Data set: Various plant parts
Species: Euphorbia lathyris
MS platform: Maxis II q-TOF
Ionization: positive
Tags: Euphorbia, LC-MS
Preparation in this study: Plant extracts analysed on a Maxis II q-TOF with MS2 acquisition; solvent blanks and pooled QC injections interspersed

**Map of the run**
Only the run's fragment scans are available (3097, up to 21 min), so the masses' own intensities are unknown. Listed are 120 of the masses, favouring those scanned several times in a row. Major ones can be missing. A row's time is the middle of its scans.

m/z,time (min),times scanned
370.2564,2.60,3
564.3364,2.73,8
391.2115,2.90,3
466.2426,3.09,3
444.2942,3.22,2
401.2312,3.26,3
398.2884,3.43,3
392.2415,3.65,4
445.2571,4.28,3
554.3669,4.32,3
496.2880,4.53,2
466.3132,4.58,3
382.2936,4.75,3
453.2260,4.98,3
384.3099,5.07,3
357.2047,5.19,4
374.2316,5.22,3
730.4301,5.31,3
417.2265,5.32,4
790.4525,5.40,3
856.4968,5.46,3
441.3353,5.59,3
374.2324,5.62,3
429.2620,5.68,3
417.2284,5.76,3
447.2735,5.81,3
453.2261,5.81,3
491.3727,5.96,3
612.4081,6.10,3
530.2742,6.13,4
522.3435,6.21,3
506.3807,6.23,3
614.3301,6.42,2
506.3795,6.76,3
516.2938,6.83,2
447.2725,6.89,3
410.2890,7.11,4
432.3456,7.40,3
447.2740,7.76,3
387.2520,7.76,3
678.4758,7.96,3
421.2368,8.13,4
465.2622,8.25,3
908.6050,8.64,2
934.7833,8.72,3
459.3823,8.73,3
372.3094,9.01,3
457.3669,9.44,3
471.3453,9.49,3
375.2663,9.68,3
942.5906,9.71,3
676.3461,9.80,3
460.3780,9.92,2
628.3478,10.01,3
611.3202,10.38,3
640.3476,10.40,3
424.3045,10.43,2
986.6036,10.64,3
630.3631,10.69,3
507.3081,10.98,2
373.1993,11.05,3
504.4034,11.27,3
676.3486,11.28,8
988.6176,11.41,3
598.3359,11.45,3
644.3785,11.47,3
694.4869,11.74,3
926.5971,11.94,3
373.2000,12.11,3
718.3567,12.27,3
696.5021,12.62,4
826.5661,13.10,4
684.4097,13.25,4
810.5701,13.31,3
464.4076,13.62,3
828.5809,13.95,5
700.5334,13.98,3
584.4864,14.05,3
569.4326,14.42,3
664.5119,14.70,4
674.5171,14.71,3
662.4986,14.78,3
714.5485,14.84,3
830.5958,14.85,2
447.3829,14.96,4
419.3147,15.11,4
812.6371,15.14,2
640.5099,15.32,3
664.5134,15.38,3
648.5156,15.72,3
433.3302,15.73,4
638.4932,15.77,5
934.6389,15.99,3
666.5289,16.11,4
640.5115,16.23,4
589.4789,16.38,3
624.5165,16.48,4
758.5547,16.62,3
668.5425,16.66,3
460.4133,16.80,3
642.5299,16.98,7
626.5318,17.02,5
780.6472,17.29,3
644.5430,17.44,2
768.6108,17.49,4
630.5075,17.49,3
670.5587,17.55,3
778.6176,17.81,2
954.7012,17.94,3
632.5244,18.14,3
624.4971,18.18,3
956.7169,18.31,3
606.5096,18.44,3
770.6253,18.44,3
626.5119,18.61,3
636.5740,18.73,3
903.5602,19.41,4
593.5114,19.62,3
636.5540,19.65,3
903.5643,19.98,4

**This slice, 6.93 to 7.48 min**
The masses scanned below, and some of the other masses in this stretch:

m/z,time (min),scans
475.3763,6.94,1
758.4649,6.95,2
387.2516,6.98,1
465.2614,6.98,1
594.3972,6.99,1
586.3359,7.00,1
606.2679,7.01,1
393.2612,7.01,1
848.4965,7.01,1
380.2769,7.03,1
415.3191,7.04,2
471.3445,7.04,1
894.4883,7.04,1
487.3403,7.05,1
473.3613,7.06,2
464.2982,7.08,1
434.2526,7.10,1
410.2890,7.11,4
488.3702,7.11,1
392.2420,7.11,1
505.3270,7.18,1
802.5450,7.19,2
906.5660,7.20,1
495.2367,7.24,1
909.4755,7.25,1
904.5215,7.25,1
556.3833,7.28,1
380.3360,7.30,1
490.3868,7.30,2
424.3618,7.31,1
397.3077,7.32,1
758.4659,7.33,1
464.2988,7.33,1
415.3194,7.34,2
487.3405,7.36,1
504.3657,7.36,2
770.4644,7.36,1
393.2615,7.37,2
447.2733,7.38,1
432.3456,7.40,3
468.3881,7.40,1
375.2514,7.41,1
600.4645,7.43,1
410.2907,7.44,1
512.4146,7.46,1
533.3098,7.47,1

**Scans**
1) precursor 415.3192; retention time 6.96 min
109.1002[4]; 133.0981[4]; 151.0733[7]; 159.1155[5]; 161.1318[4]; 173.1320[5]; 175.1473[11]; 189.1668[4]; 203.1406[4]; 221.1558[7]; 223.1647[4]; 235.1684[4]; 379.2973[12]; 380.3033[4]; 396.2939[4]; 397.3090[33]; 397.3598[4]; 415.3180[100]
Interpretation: Likely formula C27H42O3 ([M+H]+, ion C27H43O3+). Estimated probability 0.79.
Peak assignments: 109.1002 C8H13+; 159.1155 C12H15+; 173.1320 C13H17+; 175.1473 C13H19+; 203.1406 C14H19O+; 235.1684 C15H23O2+; 379.2973 C27H39O+; 397.3090 C27H41O2+; 415.3180 precursor

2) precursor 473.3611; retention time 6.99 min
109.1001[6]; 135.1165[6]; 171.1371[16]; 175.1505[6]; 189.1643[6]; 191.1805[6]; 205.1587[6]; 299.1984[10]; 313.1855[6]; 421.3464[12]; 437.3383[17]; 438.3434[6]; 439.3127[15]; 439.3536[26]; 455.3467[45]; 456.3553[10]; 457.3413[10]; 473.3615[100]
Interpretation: Composition C30H49O4+; not identified further. Estimated probability 1.00.
Structure candidates for C30H48O4 [M+H]+, most likely first: Echinocystic acid, CC1(C)CCC2(C(=O)O)C(O)CC3(C)C(=CCC4C5(C)CCC(O)C(C)(C)C5CCC43C)C2C1: 0.21; Triptotriterpenic acid A, CC1(C(=O)O)CC(O)C2(C)CCC3(C)C(=CCC4C5(C)CCC(O)C(C)(C)C5CCC43C)C2C1: 0.10; oleanderolide, CC1(C)CCC23CCC4(C)C5(C)CCC6C(C)(C)C(O)CCC6(C)C5CC(O)C4(OC2=O)C3C1: 0.05; other: 0.64
Peak assignments: 109.1001 C8H13+; 135.1165 C10H15+; 171.1371 C10H19O2+; 205.1587 C14H21O+; 299.1984 C20H27O2+; 437.3383 C30H45O2+; 455.3467 C30H47O3+; 456.3553 C30H48O3+•; 473.3615 precursor

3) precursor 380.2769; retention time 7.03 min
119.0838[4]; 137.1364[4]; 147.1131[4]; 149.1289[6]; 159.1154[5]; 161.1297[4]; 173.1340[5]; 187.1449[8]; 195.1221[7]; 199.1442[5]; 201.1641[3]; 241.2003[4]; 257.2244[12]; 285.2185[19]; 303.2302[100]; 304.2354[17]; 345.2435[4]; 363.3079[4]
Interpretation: Formula candidates: C22H38NO4+ 0.32.

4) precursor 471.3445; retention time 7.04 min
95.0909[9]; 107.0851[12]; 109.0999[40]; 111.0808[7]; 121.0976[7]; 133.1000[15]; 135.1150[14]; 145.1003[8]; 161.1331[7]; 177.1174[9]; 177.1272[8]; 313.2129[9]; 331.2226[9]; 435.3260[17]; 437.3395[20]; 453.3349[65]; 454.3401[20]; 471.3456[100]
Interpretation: Composition C30H47O4+; not identified further. Estimated probability 1.00.
Peak assignments: 107.0851 C8H11+; 109.0999 C8H13+; 111.0808 C7H11O+; 135.1150 C10H15+; 145.1003 C11H13+; 177.1272 C12H17O+; 313.2129 C21H29O2+; 435.3260 C30H43O2+; 453.3349 C30H45O3+; 471.3456 precursor

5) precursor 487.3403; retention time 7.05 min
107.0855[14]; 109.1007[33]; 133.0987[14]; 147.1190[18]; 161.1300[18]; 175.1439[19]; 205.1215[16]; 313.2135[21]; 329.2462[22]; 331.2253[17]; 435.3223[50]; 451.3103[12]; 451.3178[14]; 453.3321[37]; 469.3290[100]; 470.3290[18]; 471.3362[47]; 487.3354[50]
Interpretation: Composition C30H47O5+; not identified further. Estimated probability 0.91.
Peak assignments: 107.0855 C8H11+; 109.1007 C8H13+; 205.1215 C13H17O2+; 313.2135 C21H29O2+; 329.2462 C22H33O2+; 331.2253 C21H31O3+; 451.3178 C30H43O3+; 469.3290 C30H45O4+; 487.3354 precursor

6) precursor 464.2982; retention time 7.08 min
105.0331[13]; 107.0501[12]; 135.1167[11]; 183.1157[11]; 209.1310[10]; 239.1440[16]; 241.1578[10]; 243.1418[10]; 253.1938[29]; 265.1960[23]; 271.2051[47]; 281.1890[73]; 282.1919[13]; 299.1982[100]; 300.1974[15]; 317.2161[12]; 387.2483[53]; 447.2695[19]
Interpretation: Likely formula C26H38O6 ([M+NH4]+, ion C26H42NO6+). Estimated probability 0.93. Class: Prenol lipids.
Peak assignments: 105.0331 C7H5O+; 135.1167 C10H15+; 183.1157 C14H15+; 209.1310 C16H17+; 241.1578 C17H21O+; 253.1938 C19H25+; 271.2051 C19H27O+; 299.1982 C20H27O2+; 387.2483 C24H35O4+; 447.2695 C26H39O6+

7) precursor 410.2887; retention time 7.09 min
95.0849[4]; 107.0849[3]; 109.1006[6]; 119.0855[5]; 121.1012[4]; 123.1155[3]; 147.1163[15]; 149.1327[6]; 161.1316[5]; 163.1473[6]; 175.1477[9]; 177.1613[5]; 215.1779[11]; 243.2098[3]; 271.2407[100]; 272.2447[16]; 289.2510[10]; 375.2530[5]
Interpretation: Likely formula C23H36O5 ([M+NH4]+, ion C23H40NO5+). Estimated probability 0.99. Class: Prenol lipids.
Peak assignments: 95.0849 C7H11+; 109.1006 C8H13+; 119.0855 C9H11+; 147.1163 C11H15+; 163.1473 C12H19+; 175.1477 C13H19+; 215.1779 C16H23+; 271.2407 C20H31+; 289.2510 C20H33O+; 375.2530 C23H35O4+

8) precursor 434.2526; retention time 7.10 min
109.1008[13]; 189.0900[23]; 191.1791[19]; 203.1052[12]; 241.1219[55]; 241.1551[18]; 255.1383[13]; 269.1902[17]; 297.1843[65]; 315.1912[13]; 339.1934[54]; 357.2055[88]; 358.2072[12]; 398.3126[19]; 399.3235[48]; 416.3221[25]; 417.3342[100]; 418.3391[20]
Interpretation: Likely formula C24H32O6 ([M+NH4]+, ion C24H36NO6+). Estimated probability 0.80.
Peak assignments: 109.1008 C8H13+; 189.0900 C12H13O2+; 191.1791 C14H23+; 203.1052 C13H15O2+; 241.1219 C16H17O2+; 269.1902 C19H25O+; 297.1843 C20H25O2+; 339.1934 C22H27O3+; 357.2055 C22H29O4+

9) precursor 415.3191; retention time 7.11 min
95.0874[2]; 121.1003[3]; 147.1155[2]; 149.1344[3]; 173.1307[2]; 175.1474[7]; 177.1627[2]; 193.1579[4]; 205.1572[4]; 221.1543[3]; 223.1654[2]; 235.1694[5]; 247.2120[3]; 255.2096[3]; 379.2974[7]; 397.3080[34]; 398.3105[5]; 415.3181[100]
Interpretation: Composition C27H43O3+; not identified further. Estimated probability 1.00.
Peak assignments: 147.1155 C11H15+; 173.1307 C13H17+; 175.1474 C13H19+; 177.1627 C13H21+; 193.1579 C13H21O+; 205.1572 C14H21O+; 235.1694 C15H23O2+; 255.2096 C19H27+; 379.2974 C27H39O+; 397.3080 C27H41O2+; 415.3181 precursor

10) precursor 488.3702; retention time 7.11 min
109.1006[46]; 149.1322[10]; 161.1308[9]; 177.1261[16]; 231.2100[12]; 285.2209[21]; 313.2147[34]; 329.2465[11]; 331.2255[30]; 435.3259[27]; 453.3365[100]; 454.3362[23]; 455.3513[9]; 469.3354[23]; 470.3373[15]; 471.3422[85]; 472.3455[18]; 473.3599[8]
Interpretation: Likely formula C30H46O4 ([M+NH4]+, ion C30H50NO4+). Estimated probability 0.96.
Peak assignments: 109.1006 C8H13+; 177.1261 C12H17O+; 231.2100 C17H27+; 285.2209 C20H29O+; 313.2147 C21H29O2+; 329.2465 C22H33O2+; 331.2255 C21H31O3+; 435.3259 C30H43O2+; 453.3365 C30H45O3+; 470.3373 C30H46O4+•; 471.3422 C30H47O4+

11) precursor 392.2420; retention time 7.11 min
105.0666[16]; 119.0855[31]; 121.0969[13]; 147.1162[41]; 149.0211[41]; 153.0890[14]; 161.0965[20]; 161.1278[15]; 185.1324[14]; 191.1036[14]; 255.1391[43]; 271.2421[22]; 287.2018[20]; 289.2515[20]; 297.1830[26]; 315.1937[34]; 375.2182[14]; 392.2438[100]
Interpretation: Ion formula probably C22H34NO5+. This scan alone may not settle the call.

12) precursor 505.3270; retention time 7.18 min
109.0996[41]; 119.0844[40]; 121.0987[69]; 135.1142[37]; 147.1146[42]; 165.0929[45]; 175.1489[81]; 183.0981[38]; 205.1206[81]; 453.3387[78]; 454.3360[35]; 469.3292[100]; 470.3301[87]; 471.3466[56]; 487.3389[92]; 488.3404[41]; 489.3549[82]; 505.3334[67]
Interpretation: By mass alone: 119.0844 C9H11+.

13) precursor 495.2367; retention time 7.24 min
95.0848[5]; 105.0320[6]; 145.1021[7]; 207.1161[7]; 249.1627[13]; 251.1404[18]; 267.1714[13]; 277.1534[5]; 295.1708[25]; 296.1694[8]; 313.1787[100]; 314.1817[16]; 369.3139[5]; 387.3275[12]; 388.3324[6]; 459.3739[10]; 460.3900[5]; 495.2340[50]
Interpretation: Composition C29H35O7+; not identified further. Estimated probability 0.94.
Peak assignments: 95.0848 C7H11+; 105.0320 C7H5O+; 207.1161 C16H15+; 249.1627 C19H21+; 251.1404 C18H19O+; 267.1714 C19H23O+; 313.1787 C20H25O3+; 495.2340 precursor

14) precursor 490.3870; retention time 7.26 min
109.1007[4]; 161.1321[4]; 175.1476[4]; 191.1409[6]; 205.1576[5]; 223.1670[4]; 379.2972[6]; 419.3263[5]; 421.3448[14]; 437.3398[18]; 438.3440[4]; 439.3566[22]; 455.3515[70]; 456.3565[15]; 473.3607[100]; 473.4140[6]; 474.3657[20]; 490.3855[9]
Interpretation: Composition C30H52NO4+; not identified further. Estimated probability 1.00.
Peak assignments: 109.1007 C8H13+; 175.1476 C13H19+; 191.1409 C13H19O+; 205.1576 C14H21O+; 379.2972 C27H39O+; 419.3263 C30H43O+; 437.3398 C30H45O2+; 455.3515 C30H47O3+; 473.3607 C30H49O4+; 490.3855 precursor

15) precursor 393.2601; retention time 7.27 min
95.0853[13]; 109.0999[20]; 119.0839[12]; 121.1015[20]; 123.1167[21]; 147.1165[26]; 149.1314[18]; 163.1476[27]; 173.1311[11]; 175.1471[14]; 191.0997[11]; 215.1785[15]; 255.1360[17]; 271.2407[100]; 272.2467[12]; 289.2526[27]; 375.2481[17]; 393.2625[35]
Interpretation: Likely formula C23H36O5 ([M+H]+, ion C23H37O5+). Estimated probability 0.83.
Peak assignments: 95.0853 C7H11+; 109.0999 C8H13+; 119.0839 C9H11+; 123.1167 C9H15+; 147.1165 C11H15+; 163.1476 C12H19+; 173.1311 C13H17+; 175.1471 C13H19+; 215.1785 C16H23+; 271.2407 C20H31+; 289.2526 C20H33O+; 393.2625 precursor

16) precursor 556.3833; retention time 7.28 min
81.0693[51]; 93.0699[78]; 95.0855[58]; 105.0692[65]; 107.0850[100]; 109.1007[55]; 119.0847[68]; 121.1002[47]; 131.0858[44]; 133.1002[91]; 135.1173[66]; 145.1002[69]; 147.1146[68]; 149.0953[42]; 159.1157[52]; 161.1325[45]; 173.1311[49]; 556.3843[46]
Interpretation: Composition C30H54NO8+; not identified further. Estimated probability 0.99.
Peak assignments: 81.0693 C6H9+; 93.0699 C7H9+; 95.0855 C7H11+; 105.0692 C8H9+; 107.0850 C8H11+; 109.1007 C8H13+; 119.0847 C9H11+; 131.0858 C10H11+; 145.1002 C11H13+; 149.0953 C10H13O+; 159.1157 C12H15+; 173.1311 C13H17+; 556.3843 precursor

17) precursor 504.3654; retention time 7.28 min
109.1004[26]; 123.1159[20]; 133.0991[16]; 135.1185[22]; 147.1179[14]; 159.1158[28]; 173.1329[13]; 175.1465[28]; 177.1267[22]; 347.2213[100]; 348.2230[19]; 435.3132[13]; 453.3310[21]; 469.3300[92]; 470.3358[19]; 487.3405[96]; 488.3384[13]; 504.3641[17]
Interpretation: Likely formula C30H46O5 ([M+NH4]+, ion C30H50NO5+). Estimated probability 0.95.
Peak assignments: 109.1004 C8H13+; 123.1159 C9H15+; 159.1158 C12H15+; 175.1465 C13H19+; 177.1267 C12H17O+; 347.2213 C21H31O4+; 435.3132 C29H41NO2+•; 469.3300 C30H45O4+; 487.3405 C30H47O5+; 504.3641 precursor

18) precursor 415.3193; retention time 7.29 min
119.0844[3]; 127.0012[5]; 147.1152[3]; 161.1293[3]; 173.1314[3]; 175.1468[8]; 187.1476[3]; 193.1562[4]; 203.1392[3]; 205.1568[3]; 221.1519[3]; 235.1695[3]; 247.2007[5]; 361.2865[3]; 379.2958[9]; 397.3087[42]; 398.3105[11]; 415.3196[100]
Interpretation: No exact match. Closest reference: 9-acetyl-17-hydroxy-10,14-dimethyl-20-oxahexacyclo[11.9.0.0<2,10>.0<4,9>.0<14, 19>.0<19,21>]docosane, CC(=O)C12CCCCC1CC1C3CC4OC45CC(O)CCC5(C)C3CCC12C ([M+H]+ 387.2894), shifted by +28.0313 (+C2H4). Ion C27H43O3+, neutral C27H42O3. Treat the relationship as a lead only.
Peak assignments: 119.0844 C9H11+; 147.1152 C11H15+; 173.1314 C13H17+; 175.1468 C13H19+; 187.1476 C14H19+; 205.1568 C14H21O+; 221.1519 C14H21O2+; 361.2865 C27H37+; 379.2958 C27H39O+; 397.3087 C27H41O2+; 415.3196 precursor

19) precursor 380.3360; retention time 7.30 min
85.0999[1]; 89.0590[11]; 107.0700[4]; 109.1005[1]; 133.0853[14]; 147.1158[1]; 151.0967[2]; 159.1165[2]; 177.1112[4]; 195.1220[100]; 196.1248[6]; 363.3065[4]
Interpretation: [M+NH4]+ of C20H42O5; a weak lead is 3,6,9,12-Tetraoxatetracosan-1-ol, CCCCCCCCCCCCOCCOCCOCCOCCO or something close to it. Estimated probability 0.68. Class: Organooxygen compounds.
Peak assignments: 195.1220 C8H19O5+; 363.3065 C20H43O5+

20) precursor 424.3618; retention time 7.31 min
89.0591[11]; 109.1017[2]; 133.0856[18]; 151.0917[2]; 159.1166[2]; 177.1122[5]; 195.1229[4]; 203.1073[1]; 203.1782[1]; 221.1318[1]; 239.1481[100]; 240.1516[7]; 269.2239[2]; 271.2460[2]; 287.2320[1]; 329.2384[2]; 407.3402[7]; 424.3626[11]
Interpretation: [M+NH4]+ of C22H46O6; a weak lead is Laureth-5, CCCCCCCCCCCCOCCOCCOCCOCCOCCO or something close to it. Estimated probability 0.51. Class: Organooxygen compounds.
Peak assignments: 239.1481 C10H23O6+; 424.3626 precursor

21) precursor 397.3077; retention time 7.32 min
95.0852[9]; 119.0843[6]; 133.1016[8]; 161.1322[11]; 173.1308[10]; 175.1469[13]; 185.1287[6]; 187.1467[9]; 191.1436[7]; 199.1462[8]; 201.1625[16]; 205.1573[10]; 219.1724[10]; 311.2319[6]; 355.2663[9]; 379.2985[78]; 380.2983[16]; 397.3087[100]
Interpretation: Elutes with scan 18, and the two masses fit one molecule, C27H42O3, as [M+H]+ there and [M+H-H2O]+ here. That would make the ion C27H41O2+.
Peak assignments: 95.0852 C7H11+; 119.0843 C9H11+; 173.1308 C13H17+; 175.1469 C13H19+; 187.1467 C14H19+; 199.1462 C15H19+; 201.1625 C15H21+; 205.1573 C14H21O+; 219.1724 C15H23O+; 379.2985 C27H39O+; 397.3087 precursor

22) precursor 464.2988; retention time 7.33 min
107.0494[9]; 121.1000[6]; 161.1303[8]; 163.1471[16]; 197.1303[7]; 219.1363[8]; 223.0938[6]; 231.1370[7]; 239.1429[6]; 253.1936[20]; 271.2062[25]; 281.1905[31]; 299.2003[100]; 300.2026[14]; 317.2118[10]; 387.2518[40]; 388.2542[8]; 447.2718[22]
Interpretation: Likely formula C26H38O6 ([M+NH4]+, ion C26H42NO6+). Estimated probability 0.94. Class: Prenol lipids.
Peak assignments: 107.0494 C7H7O+; 163.1471 C12H19+; 197.1303 C15H17+; 219.1363 C14H19O2+; 223.0938 C12H15O4+; 231.1370 C15H19O2+; 239.1429 C17H19O+; 253.1936 C19H25+; 299.2003 C20H27O2+; 387.2518 C24H35O4+; 447.2718 C26H39O6+

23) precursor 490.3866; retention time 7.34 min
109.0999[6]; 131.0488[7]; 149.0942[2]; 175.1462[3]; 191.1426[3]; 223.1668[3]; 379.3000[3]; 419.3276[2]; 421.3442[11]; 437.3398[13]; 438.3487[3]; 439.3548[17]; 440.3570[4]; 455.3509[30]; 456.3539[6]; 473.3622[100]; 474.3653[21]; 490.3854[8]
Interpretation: Composition C30H52NO4+; not identified further. Estimated probability 1.00.
Peak assignments: 109.0999 C8H13+; 131.0488 C9H7O+; 437.3398 C30H45O2+; 455.3509 C30H47O3+; 473.3622 C30H49O4+; 490.3854 precursor

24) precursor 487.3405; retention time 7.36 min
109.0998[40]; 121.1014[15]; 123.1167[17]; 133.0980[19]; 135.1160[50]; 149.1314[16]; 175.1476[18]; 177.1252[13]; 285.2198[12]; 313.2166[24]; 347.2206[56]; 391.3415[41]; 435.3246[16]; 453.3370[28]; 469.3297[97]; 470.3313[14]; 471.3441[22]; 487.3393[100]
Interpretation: Composition C30H47O5+; not identified further. Estimated probability 1.00.
Peak assignments: 109.0998 C8H13+; 123.1167 C9H15+; 135.1160 C10H15+; 175.1476 C13H19+; 177.1252 C12H17O+; 285.2198 C20H29O+; 347.2206 C21H31O4+; 469.3297 C30H45O4+; 487.3393 precursor

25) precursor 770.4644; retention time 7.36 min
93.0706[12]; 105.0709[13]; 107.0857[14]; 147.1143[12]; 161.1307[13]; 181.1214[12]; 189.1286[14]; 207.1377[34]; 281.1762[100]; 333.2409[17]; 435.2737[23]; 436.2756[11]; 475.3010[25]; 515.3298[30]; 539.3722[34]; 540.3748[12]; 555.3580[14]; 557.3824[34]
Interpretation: By mass alone: 107.0857 C8H11+.

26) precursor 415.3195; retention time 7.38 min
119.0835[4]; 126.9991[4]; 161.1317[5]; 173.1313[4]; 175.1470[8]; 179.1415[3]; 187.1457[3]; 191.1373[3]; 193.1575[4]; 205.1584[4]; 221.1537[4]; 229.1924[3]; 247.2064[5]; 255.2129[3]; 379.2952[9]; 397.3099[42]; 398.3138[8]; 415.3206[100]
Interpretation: Composition C27H43O3+; not identified further. Estimated probability 1.00.
Peak assignments: 173.1313 C13H17+; 175.1470 C13H19+; 179.1415 C12H19O+; 193.1575 C13H21O+; 205.1584 C14H21O+; 221.1537 C14H21O2+; 229.1924 C17H25+; 379.2952 C27H39O+; 397.3099 C27H41O2+; 415.3206 precursor

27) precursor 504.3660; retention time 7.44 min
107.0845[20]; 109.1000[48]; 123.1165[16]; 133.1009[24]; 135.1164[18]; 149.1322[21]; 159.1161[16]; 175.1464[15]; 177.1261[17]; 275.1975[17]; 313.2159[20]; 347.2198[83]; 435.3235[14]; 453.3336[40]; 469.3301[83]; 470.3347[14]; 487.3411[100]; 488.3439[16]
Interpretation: Likely formula C30H46O5 ([M+NH4]+, ion C30H50NO5+). Estimated probability 0.97.
Peak assignments: 107.0845 C8H11+; 109.1000 C8H13+; 123.1165 C9H15+; 135.1164 C10H15+; 159.1161 C12H15+; 175.1464 C13H19+; 177.1261 C12H17O+; 275.1975 C18H27O2+; 313.2159 C21H29O2+; 347.2198 C21H31O4+; 469.3301 C30H45O4+; 487.3411 C30H47O5+

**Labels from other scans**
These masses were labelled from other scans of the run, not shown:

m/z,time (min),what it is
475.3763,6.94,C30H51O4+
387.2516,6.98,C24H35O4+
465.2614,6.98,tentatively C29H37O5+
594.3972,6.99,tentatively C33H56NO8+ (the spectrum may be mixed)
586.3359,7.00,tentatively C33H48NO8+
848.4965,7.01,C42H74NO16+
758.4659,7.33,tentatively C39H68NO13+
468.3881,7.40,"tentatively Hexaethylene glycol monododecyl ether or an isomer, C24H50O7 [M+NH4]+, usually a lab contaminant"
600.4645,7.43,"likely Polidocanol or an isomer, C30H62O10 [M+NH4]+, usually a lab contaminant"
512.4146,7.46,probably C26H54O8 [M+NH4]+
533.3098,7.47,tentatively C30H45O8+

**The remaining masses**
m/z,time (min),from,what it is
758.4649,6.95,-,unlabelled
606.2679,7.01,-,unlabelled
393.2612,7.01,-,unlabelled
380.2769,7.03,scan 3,unlabelled
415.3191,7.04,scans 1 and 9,probably C27H42O3 [M+H]+
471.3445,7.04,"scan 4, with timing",probably [M+H]+ of the molecule that gives 488.3702 (C30H46O4)
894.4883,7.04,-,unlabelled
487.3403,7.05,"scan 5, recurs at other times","C30H47O5+ (perhaps background, or a peak's tail)"
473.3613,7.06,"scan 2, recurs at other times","C30H49O4+ (perhaps background, or a peak's tail)"
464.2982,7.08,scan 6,probably C26H38O6 [M+NH4]+
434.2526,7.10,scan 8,probably C24H32O6 [M+NH4]+
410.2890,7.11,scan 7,probably C23H36O5 [M+NH4]+
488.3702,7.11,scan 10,probably C30H46O4 [M+NH4]+
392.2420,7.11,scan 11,tentatively C22H34NO5+
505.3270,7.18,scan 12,unlabelled
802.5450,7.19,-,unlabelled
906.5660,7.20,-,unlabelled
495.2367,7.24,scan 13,C29H35O7+
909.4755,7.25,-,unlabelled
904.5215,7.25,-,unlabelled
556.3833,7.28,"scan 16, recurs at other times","C30H54NO8+ (perhaps background, or a peak's tail)"
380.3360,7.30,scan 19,"tentatively 3,6,9,12-Tetraoxatetracosan-1-ol or an isomer, C20H42O5 [M+NH4]+, usually a lab contaminant"
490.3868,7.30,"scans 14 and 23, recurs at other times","C30H52NO4+ (perhaps background, or a peak's tail)"
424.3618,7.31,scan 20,"tentatively Laureth-5 or an isomer, C22H46O6 [M+NH4]+, usually a lab contaminant"
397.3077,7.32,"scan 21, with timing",probably [M+H-H2O]+ of the molecule that gives 415.3194 (C27H42O3)
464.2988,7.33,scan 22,probably C26H38O6 [M+NH4]+
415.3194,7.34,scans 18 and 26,probably C27H42O3 [M+H]+
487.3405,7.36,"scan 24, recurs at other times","C30H47O5+ (perhaps background, or a peak's tail)"
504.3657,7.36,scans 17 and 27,probably C30H46O5 [M+NH4]+
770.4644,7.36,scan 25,unlabelled
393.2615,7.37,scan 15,probably C23H36O5 [M+H]+
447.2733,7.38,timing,probably [M+H]+ of the molecule that gives 464.2988 (C26H38O6)
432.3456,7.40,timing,probably [M+NH4]+ of the molecule that gives 415.3194 (C27H42O3)
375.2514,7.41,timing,probably [M+H-H2O]+ of the molecule that gives 393.2615 (C23H36O5)
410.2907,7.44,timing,probably [M+NH4]+ of the molecule that gives 393.2615 (C23H36O5)

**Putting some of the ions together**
- At 7.11 min, 2 masses probably come from one molecule, C30H46O4: 488.3702 [M+NH4]+ and 471.3445 [M+H]+.
- At 7.33 min, 2 masses probably come from one molecule, C26H38O6: 464.2988 [M+NH4]+ and 447.2733 [M+H]+.
- At 7.34 min, 3 masses probably come from one molecule, C27H42O3: 415.3194 [M+H]+, 432.3456 [M+NH4]+ and 397.3077 [M+H-H2O]+.
- At 7.37 min, 3 masses probably come from one molecule, C23H36O5: 393.2615 [M+H]+, 410.2907 [M+NH4]+ and 375.2514 [M+H-H2O]+.